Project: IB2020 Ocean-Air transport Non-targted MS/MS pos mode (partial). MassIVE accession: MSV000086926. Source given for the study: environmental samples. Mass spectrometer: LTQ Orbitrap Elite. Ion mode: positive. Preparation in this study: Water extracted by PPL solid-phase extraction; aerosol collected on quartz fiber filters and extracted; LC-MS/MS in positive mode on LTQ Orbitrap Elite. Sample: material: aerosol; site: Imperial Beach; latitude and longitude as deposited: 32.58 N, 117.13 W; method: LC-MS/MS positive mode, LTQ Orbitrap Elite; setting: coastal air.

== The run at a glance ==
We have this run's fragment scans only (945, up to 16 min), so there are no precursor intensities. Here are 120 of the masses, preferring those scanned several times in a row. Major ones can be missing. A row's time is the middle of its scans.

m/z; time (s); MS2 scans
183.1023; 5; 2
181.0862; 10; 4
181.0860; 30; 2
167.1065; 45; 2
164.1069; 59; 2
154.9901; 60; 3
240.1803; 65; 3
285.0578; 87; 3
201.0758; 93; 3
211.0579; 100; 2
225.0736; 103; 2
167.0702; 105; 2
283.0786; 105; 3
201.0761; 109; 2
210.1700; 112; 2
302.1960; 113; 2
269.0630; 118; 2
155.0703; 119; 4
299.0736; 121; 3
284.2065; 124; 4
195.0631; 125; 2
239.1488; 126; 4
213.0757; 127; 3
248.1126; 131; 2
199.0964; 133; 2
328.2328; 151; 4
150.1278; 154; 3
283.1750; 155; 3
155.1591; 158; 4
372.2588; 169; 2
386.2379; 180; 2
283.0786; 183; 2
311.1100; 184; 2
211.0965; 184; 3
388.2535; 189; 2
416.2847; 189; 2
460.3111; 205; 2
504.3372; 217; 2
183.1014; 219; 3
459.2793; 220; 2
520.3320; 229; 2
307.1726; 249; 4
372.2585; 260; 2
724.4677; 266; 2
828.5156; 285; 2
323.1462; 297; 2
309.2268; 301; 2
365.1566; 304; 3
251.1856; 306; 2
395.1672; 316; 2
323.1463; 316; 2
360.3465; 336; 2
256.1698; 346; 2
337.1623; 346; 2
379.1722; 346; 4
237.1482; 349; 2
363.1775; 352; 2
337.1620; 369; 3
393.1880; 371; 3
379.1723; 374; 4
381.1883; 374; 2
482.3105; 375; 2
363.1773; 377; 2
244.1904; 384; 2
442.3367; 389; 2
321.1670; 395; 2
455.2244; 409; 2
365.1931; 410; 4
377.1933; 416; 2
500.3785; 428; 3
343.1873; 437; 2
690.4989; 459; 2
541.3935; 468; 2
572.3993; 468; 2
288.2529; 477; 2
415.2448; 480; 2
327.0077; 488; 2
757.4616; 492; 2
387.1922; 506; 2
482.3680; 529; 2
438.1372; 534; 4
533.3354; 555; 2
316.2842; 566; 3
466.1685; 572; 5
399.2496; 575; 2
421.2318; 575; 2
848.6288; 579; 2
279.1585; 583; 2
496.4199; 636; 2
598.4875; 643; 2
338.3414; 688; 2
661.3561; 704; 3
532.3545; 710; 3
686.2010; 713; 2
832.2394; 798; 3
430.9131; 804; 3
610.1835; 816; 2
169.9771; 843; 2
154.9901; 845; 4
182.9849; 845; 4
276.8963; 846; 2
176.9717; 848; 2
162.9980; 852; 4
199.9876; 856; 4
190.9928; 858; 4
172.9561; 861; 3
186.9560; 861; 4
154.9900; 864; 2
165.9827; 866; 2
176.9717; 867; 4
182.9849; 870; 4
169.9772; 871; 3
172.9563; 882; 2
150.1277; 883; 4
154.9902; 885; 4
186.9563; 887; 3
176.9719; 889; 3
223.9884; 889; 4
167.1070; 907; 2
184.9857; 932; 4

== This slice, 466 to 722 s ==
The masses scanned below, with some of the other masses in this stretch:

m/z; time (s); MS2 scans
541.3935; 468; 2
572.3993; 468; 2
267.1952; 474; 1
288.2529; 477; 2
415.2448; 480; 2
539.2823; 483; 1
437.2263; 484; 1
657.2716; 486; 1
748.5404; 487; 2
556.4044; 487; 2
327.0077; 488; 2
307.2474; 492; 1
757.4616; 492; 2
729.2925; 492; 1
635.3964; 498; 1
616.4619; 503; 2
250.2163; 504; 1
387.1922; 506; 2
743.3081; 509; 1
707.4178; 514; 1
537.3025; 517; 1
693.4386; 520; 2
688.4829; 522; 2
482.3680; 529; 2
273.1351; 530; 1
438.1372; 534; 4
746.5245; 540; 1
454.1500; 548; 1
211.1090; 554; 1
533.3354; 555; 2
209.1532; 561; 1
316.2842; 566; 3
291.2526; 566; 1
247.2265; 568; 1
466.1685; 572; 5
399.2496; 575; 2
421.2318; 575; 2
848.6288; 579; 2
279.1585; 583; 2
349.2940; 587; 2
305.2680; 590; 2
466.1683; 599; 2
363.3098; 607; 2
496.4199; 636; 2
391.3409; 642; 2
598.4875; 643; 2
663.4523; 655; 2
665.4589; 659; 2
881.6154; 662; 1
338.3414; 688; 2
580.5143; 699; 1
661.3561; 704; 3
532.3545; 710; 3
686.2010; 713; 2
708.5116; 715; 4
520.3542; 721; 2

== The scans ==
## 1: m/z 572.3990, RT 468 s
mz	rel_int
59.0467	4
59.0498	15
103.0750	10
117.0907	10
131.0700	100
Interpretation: Ion C27H58NO11+, likely [M+NH4]+ of C27H54O11; structure open. (p = 0.97). Class: Organooxygen compounds.
Candidates for C27H54O11 [M+NH4]+, with the chance of each:
- CC(O)COC(C)COC(C)COC(C)COC(C)COC(C)COC(C)COC(C)COC(C)C(=O)O (in silico) (0.21)
- CC(O)COC(C)COC(C)COC(C)C(=O)OC(C)COC(C)COC(C)COC(C)COC(C)CO (0.06)
- CC(O)COC(C)COC(C)COC(C)COC(C)COC(C)COC(C)COC(C)COCCC(=O)O (0.04)
- not listed (0.69)
Peak formulas, by exact mass:
- 59.0498 = C3H7O+
- 103.0750 = C5H11O2+
- 117.0907 = C6H13O2+
- 131.0700 = C6H11O3+

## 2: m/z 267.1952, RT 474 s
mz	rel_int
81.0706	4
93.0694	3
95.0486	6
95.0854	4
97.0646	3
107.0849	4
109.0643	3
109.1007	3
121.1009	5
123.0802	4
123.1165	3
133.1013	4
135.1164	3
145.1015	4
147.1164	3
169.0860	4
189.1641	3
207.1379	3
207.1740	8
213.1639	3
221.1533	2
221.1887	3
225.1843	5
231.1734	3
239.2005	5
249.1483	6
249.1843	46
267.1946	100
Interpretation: The ion is C16H27O3+. (p = 1.00).
Peak formulas, by exact mass:
- 81.0706 = C6H9+
- 93.0694 = C7H9+
- 95.0486 = C6H7O+
- 95.0854 = C7H11+
- 97.0646 = C6H9O+
- 107.0849 = C8H11+
- 109.0643 = C7H9O+
- 109.1007 = C8H13+
- 121.1009 = C9H13+
- 123.0802 = C8H11O+
- 123.1165 = C9H15+
- 133.1013 = C10H13+
- 135.1164 = C10H15+
- 145.1015 = C11H13+
- 147.1164 = C11H15+
- 169.0860 = C9H13O3+ loss of C7H14
- 189.1641 = C14H21+ loss of C2H6O3
- 207.1379 = C13H19O2+ loss of C3H8O
- 207.1740 = C14H23O+ loss of C2H4O2
- 213.1639 = C16H21+ loss of 3 H2O
- 221.1533 = C14H21O2+ loss of C2H6O
- 221.1887 = C15H25O+ loss of CH2O2
- 225.1843 = C14H25O2+ loss of C2H2O
- 231.1734 = C16H23O+ loss of 2 H2O
- 239.2005 = C15H27O2+ loss of CO
- 249.1843 = C16H25O2+ loss of H2O
- 267.1946 = C16H27O3+ precursor

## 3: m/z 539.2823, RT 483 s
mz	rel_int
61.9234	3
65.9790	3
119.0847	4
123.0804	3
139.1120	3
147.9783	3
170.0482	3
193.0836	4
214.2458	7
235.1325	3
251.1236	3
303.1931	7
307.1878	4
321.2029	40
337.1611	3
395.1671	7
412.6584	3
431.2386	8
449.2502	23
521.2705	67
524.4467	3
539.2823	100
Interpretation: Ion C26H44NaO10+, likely [M+Na]+ of C26H44O10; structure open. (p = 0.96).
Peak formulas, by exact mass:
- 119.0847 = C9H11+
- 123.0804 = C8H11O+
- 139.1120 = C9H15O+
- 193.0836 = C9H14NaO3+
- 235.1325 = C14H19O3+
- 303.1931 = C17H28NaO3+
- 307.1878 = C16H28NaO4+
- 321.2029 = C17H30NaO4+
- 337.1611 = C16H26NaO6+
- 395.1671 = C18H28NaO8+
- 431.2386 = C23H36NaO6+
- 449.2502 = C23H38NaO7+ loss of C3H6O3
- 521.2705 = C26H42NaO9+ loss of H2O
- 539.2823 = C26H44NaO10+ precursor

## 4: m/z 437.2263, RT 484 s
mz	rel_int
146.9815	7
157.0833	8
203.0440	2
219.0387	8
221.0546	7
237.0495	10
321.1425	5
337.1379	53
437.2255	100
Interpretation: Ion C18H39NaO8P+, likely [M+Na]+ of C18H39O8P; structure open. (p = 0.97).
Candidates for C18H39O8P [M+Na]+, with the chance of each:
- bis(2-butoxyethyl) 2-(4-hydroxybutoxy)ethyl phosphate, CCCCOCCOP(=O)(OCCOCCCC)OCCOCCCCO (0.36)
- bis(2-butoxyethyl) 2-(3-hydroxybutoxy)ethyl phosphate, CCCCOCCOP(=O)(OCCOCCCC)OCCOCCC(C)O (0.25)
- bis(2-butoxyethyl) 2-(2-hydroxybutoxy)ethyl phosphate, CCCCOCCOP(=O)(OCCOCCCC)OCCOCC(O)CC (in silico) (0.04)
- not listed (0.35)
Peak formulas, by exact mass:
- 146.9815 = C2H5NaO4P+
- 157.0833 = C6H14NaO3+
- 219.0387 = C6H13NaO5P+
- 221.0546 = C6H15NaO5P+
- 237.0495 = C6H15NaO6P+
- 321.1425 = C12H27NaO6P+
- 337.1379 = C12H27NaO7P+
- 437.2255 = C18H39NaO8P+ precursor

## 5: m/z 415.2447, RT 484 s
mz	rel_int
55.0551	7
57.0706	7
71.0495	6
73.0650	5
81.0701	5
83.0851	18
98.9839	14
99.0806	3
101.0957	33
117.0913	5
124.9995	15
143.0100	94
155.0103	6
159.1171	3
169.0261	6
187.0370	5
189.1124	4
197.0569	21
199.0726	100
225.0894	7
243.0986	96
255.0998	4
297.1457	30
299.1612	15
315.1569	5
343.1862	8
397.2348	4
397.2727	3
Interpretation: Appears at about the same time as scan 4, and the two masses fit one molecule, C18H39O8P, as [M+Na]+ there and [M+H]+ here. C18H39O8P, [M+H]+, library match (level 2). SMILES CCCCOCCOP(=O)(OCCOCCCC)OCCOCCC(C)O.
Peak formulas, by exact mass:
- 57.0706 = C4H9+ (*CCCC)
- 71.0495 = C4H7O+
- 73.0650 = C4H9O+
- 81.0701 = C6H9+
- 83.0851 = C6H11+
- 98.9839 = H4O4P+
- 99.0806 = C6H11O+
- 101.0957 = C6H13O+ (*CCOCCCC)
- 117.0913 = C6H13O2+
- 124.9995 = C2H6O4P+
- 143.0100 = C2H8O5P+
- 155.0103 = C3H8O5P+
- 169.0261 = C4H10O5P+
- 187.0370 = C4H12O6P+
- 197.0569 = C6H14O5P+
- 199.0726 = C6H16O5P+
- 243.0986 = C8H20O6P+
- 297.1457 = C12H26O6P+
- 299.1612 = C12H28O6P+
- 315.1569 = C12H28O7P+ (*OP(=O)(OCCOCCCC)OCCOCCC(C)O)
- 343.1862 = C14H32O7P+ loss of C4H8O
- 397.2348 = C18H38O7P+ loss of H2O

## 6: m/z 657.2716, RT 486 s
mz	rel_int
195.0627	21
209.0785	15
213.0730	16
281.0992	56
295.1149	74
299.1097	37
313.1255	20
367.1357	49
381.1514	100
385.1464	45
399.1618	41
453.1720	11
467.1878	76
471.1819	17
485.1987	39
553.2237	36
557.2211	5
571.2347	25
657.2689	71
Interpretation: Ion C29H46NaO15+, likely [M+Na]+ of C29H46O15; structure open. (p = 0.96). Class: Carboxylic acids and derivatives.
Candidates for C29H46O15 [M+Na]+, with the chance of each:
- COC(=O)CC(C)OC(=O)CC(C)OC(=O)CC(C)OC(=O)CC(C)OC(=O)CC(C)OC(=O)CC(C)OC(=O)CC(C)O (in silico) (0.18)
- not listed (0.82)
Peak formulas, by exact mass:
- 195.0627 = C8H12NaO4+
- 209.0785 = C9H14NaO4+
- 213.0730 = C8H14NaO5+
- 281.0992 = C12H18NaO6+
- 295.1149 = C13H20NaO6+
- 299.1097 = C12H20NaO7+
- 313.1255 = C13H22NaO7+
- 367.1357 = C16H24NaO8+
- 381.1514 = C17H26NaO8+
- 385.1464 = C16H26NaO9+
- 399.1618 = C17H28NaO9+
- 453.1720 = C20H30NaO10+
- 467.1878 = C21H32NaO10+
- 471.1819 = C20H32NaO11+
- 553.2237 = C25H38NaO12+
- 571.2347 = C25H40NaO13+ loss of C4H6O2
- 657.2689 = C29H46NaO15+ precursor

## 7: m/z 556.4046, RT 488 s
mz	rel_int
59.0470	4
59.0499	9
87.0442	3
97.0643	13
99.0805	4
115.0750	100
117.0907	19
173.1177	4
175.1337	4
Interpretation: Ion C27H58NO10+, likely [M+NH4]+ of C27H54O10; structure open. (p = 0.94).
Peak formulas, by exact mass:
- 59.0499 = C3H7O+
- 97.0643 = C6H9O+
- 115.0750 = C6H11O2+
- 117.0907 = C6H13O2+

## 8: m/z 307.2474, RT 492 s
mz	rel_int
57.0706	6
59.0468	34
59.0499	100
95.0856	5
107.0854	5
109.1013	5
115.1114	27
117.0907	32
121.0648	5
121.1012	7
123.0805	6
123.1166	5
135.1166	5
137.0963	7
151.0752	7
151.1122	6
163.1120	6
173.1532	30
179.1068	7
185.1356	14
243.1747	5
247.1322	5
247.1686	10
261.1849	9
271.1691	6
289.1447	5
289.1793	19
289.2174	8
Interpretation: Ion C16H35O5+, likely [M+H]+ of C16H34O5; structure open. (p = 0.98).
Candidates for C16H34O5 [M+H]+, with the chance of each:
- CCCCOCC(C)OCC(C)OCC(C)OCC(C)O (0.13)
- 2-[2-[2-(2-butoxypropoxy)propoxy]propoxy]propan-1-ol, CCCCOC(C)COC(C)COC(C)COC(C)CO (0.04)
- not listed (0.83)
Peak formulas, by exact mass:
- 57.0706 = C4H9+
- 59.0499 = C3H7O+
- 95.0856 = C7H11+
- 107.0854 = C8H11+
- 109.1013 = C8H13+
- 115.1114 = C7H15O+
- 117.0907 = C6H13O2+
- 121.0648 = C8H9O+
- 121.1012 = C9H13+
- 123.0805 = C8H11O+
- 123.1166 = C9H15+
- 135.1166 = C10H15+
- 137.0963 = C9H13O+
- 151.1122 = C10H15O+
- 163.1120 = C11H15O+
- 173.1532 = C10H21O2+

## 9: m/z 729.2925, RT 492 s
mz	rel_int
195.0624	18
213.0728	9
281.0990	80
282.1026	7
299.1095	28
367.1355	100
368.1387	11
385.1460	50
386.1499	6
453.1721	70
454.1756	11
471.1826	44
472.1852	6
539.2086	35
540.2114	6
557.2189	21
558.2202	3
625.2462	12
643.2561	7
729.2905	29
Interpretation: Ion C32H50NaO17+, likely [M+Na]+ of C32H50O17; structure open. (p = 0.99). Class: Carboxylic acids and derivatives.
Candidates for C32H50O17 [M+Na]+, with the chance of each:
- CC(O)CC(=O)OC(C)CC(=O)OC(C)CC(=O)OC(C)CC(=O)OC(C)CC(=O)OC(C)CC(=O)OC(C)CC(=O)OC(C)CC(=O)O (in silico) (0.23)
- not listed (0.77)
Peak formulas, by exact mass:
- 195.0624 = C8H12NaO4+
- 213.0728 = C8H14NaO5+
- 281.0990 = C12H18NaO6+
- 299.1095 = C12H20NaO7+
- 367.1355 = C16H24NaO8+
- 385.1460 = C16H26NaO9+
- 453.1721 = C20H30NaO10+
- 471.1826 = C20H32NaO11+
- 539.2086 = C24H36NaO12+
- 557.2189 = C24H38NaO13+
- 729.2905 = C32H50NaO17+ precursor

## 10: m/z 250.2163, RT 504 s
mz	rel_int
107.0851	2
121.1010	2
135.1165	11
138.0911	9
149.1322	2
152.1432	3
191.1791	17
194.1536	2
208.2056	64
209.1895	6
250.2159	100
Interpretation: The ion is C16H28NO+. (p = 0.99).
Peak formulas, by exact mass:
- 135.1165 = C10H15+
- 138.0911 = C8H12NO+
- 152.1432 = C10H18N+ loss of C6H10O
- 191.1791 = C14H23+ loss of C2H5NO
- 208.2056 = C14H26N+ loss of C2H2O
- 209.1895 = C14H25O+ loss of C2H3N
- 250.2159 = C16H28NO+ precursor

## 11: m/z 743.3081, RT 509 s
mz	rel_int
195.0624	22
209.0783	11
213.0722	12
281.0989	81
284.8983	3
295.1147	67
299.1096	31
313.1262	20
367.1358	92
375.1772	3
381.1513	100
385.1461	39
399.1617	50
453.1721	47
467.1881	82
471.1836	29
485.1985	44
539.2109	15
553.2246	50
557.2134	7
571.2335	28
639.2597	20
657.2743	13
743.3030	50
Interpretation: Ranked ion formulas (unconfirmed): C33H52NaO17+, score 0.52. If right, neutral C33H52O17, [M+Na]+. If C33H52NaO17+: peaks explained: 657.2743 C31H45O15+, 639.2597 C29H44NaO14+, 571.2335 C25H40NaO13+, 539.2109 C26H35O12+, 485.1985 C21H34NaO11+, 453.1721 C20H30NaO10+, 399.1617 C17H28NaO9+, 385.1461 C16H26NaO9+, 381.1513 C17H26NaO8+, 367.1358 C16H24NaO8+, 313.1262 C15H21O7+, 299.1096 C12H20NaO7+, 295.1147 C13H20NaO6+, 281.0989 C12H18NaO6+, 213.0722 C8H14NaO5+, 209.0783 C9H14NaO4+, 195.0624 C8H12NaO4+.

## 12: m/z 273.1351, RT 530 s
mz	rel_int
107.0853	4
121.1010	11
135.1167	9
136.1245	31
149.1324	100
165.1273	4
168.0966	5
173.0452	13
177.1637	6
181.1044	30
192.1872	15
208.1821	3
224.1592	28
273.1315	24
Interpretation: Fragments with one fitting formula: 149.1324 C11H17+, 135.1167 C10H15+, 121.1010 C9H13+. Ranked ion formulas (unconfirmed): C14H17N4O2+, score 0.10.

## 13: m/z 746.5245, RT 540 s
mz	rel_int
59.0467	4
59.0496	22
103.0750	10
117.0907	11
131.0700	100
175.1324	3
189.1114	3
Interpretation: Ion C36H76NO14+, likely [M+NH4]+ of C36H72O14; structure open. (p = 0.73).
Candidates for C36H72O14 [M+NH4]+, with the chance of each:
- CC(O)COC(C)COC(C)COC(C)COC(C)COC(C)COC(C)COC(C)COC(C)COC(C)COC(C)COC(C)C(=O)O (in silico) (0.10)
- CC(O)COC(C)COC(C)COC(C)COC(C)COC(C)COC(C)COC(C)COC(C)COC(C)COC(C)COCCC(=O)O (0.05)
- not listed (0.85)
Peak formulas, by exact mass:
- 59.0496 = C3H7O+
- 103.0750 = C5H11O2+
- 117.0907 = C6H13O2+
- 131.0700 = C6H11O3+

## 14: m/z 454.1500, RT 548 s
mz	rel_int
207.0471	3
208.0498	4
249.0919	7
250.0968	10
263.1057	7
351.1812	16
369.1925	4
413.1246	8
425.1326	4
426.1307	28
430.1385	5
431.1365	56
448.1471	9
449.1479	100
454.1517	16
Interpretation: Probably not a sample metabolite as such: iron adduct ion, FeC17H35N2O6Cl+. (p = 0.64)

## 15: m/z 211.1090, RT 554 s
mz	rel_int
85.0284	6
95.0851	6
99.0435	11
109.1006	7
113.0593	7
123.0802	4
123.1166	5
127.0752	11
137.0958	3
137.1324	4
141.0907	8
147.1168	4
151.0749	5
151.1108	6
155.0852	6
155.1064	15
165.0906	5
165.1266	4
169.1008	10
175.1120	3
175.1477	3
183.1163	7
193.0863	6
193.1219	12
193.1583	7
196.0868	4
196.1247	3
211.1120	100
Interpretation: Fragments with one fitting formula: 169.1008 C13H13+, 155.1064 C9H15O2+, 155.0852 C12H11+, 147.1168 C11H15+, 141.0907 C8H13O2+, 137.0958 C9H13O+, 127.0752 C7H11O2+, 123.1166 C9H15+, 123.0802 C8H11O+, 113.0593 C6H9O2+, 109.1006 C8H13+, 99.0435 C5H7O2+, 95.0851 C7H11+, 85.0284 C4H5O2+.

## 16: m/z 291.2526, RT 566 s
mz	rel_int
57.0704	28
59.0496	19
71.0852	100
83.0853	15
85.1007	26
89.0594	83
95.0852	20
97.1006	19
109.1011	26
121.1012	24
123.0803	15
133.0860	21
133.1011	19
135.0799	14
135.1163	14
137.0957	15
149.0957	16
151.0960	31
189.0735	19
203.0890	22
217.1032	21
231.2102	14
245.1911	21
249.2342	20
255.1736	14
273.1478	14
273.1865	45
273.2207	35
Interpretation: Best ion formula, uncertain: C16H35O4+. (p = 0.88). Class: Organooxygen compounds.
Candidates for C16H34O4 [M+H]+, with the chance of each:
- 2-[2-(2-decoxyethoxy)ethoxy]ethanol, CCCCCCCCCCOCCOCCOCCO (0.21)
- 2-[2-[2-(3-methylnonoxy)ethoxy]ethoxy]ethanol, CCCCCCC(C)CCOCCOCCOCCO (0.04)
- 2-[2-[2-(7-methylnonoxy)ethoxy]ethoxy]ethanol, CCC(C)CCCCCCOCCOCCOCCO (0.04)
- 2-[2-[2-(4-methylnonoxy)ethoxy]ethoxy]ethanol, CCCCCC(C)CCCOCCOCCOCCO (0.03)
- not listed (0.68)
Peak formulas, by exact mass:
- 57.0704 = C4H9+
- 59.0496 = C3H7O+
- 71.0852 = C5H11+
- 83.0853 = C6H11+
- 85.1007 = C6H13+
- 95.0852 = C7H11+
- 97.1006 = C7H13+
- 109.1011 = C8H13+
- 121.1012 = C9H13+
- 123.0803 = C8H11O+
- 133.1011 = C10H13+
- 135.1163 = C10H15+
- 137.0957 = C9H13O+
- 151.0960 = C6H15O4+

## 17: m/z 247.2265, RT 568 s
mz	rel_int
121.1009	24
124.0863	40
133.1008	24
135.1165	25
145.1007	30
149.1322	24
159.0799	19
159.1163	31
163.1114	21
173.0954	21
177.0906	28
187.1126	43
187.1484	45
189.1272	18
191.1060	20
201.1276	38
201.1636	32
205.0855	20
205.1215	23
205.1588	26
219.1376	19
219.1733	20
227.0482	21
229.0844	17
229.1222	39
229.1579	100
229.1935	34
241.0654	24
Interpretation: Best ion formula, uncertain: C14H31O3+. The call may need more than this one scan.

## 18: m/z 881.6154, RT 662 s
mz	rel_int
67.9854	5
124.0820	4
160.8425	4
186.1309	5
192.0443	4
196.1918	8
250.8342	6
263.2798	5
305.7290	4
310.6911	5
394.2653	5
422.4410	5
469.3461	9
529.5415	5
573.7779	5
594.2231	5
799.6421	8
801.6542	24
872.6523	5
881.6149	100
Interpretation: The ion is C44H90NaO15+. Another ion of the same compound would help confirm this.

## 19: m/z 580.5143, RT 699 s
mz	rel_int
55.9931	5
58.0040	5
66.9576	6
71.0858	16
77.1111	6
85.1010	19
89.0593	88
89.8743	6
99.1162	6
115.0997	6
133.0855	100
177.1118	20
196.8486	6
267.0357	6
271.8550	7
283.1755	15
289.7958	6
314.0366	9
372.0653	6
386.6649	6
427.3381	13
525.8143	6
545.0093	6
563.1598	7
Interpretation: Ion C32H70NO7+, likely [M+NH4]+ of C32H66O7; structure open. (p = 0.78).
Candidates for C32H66O7 [M+NH4]+, with the chance of each:
- CCCCCCCCCCOCCOCCOCCOCCOCCOCCOCCCCCCCCCC (0.10)
- CCCCCCCCCCCCCCCCCCCCOCCOCCOCCOCCOCCOCCO (in silico) (0.10)
- not listed (0.80)
Peak formulas, by exact mass:
- 71.0858 = C5H11+
- 85.1010 = C6H13+
- 99.1162 = C7H15+
- 283.1755 = C12H27O7+

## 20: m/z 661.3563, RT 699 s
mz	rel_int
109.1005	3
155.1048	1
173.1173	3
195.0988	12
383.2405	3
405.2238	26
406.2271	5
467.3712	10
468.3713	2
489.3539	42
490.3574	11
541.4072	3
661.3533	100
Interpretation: Fragments with one fitting formula: 173.1173 C9H17O3+, 109.1005 C8H13+.

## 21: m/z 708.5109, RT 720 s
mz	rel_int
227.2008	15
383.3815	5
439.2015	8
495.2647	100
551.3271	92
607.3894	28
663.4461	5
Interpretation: Ranked ion formulas (unconfirmed): C44H71NO4P+, score 0.13.

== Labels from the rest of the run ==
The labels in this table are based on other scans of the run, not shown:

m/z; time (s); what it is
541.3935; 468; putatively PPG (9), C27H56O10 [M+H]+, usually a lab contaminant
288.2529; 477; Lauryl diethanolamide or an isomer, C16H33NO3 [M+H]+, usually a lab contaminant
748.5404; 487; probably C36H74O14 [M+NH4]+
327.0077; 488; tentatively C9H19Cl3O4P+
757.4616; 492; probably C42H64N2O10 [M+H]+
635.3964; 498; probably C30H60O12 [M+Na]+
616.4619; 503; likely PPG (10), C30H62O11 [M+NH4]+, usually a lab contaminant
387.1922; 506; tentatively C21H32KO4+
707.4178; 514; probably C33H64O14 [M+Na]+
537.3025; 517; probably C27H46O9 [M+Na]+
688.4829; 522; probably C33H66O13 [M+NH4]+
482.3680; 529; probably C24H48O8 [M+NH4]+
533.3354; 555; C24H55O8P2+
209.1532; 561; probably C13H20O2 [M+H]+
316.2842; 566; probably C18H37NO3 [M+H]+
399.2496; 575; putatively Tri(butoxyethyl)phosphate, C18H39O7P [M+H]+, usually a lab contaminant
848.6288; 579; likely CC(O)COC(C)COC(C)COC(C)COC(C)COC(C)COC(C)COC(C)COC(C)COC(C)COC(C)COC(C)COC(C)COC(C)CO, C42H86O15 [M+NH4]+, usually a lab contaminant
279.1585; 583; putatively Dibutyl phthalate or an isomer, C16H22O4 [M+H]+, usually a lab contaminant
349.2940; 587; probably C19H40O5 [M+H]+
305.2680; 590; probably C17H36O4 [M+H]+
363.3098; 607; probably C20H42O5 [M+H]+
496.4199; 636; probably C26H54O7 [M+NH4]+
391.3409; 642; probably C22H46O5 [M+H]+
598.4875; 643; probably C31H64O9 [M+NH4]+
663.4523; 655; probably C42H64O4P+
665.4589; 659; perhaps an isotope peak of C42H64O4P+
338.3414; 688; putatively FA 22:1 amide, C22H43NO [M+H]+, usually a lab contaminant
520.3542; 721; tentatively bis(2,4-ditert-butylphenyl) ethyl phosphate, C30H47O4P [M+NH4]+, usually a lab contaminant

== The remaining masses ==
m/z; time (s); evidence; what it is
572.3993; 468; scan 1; probably C27H54O11 [M+NH4]+
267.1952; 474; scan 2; C16H27O3+
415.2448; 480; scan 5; putatively CCCCOCCOP(=O)(OCCOCCCC)OCCOCCC(C)O, C18H39O8P [M+H]+, usually a lab contaminant
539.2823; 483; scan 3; probably C26H44O10 [M+Na]+
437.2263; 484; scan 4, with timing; probably [M+Na]+ of the molecule that gives 415.2448 (putatively CCCCOCCOP(=O)(OCCOCCCC)OCCOCCC(C)O), usually a lab contaminant
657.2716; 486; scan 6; probably C29H46O15 [M+Na]+
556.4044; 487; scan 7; probably C27H54O10 [M+NH4]+
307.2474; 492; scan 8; probably C16H34O5 [M+H]+
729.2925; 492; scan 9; probably C32H50O17 [M+Na]+
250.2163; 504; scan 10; C16H28NO+
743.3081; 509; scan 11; unassigned
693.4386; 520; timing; probably [M+Na]+ of the molecule that gives 688.4829 (C33H66O13)
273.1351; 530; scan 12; unassigned
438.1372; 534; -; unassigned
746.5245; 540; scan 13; probably C36H72O14 [M+NH4]+
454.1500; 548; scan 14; probably an iron adduct ion
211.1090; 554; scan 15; unassigned
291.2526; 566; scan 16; tentatively C16H35O4+
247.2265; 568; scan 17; tentatively C14H31O3+
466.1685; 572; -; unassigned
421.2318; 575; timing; probably [M+Na]+ of the molecule that gives 399.2496 (putatively Tri(butoxyethyl)phosphate), usually a lab contaminant
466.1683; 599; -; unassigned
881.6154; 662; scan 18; probably C44H90NaO15+
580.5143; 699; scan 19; probably C32H66O7 [M+NH4]+
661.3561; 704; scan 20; unassigned
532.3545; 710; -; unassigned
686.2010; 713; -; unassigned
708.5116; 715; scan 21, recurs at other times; unassigned (perhaps background, or a peak's tail)

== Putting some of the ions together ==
- At 480 s, 2 masses probably come from one molecule, putatively CCCCOCCOP(=O)(OCCOCCCC)OCCOCCC(C)O (C18H39O8P), usually a lab contaminant: 415.2448 [M+H]+ and 437.2263 [M+Na]+.
- At 522 s, 2 masses probably come from one molecule, C33H66O13: 688.4829 [M+NH4]+ and 693.4386 [M+Na]+.
- At 575 s, 2 masses probably come from one molecule, putatively Tri(butoxyethyl)phosphate (C18H39O7P), usually a lab contaminant: 399.2496 [M+H]+ and 421.2318 [M+Na]+.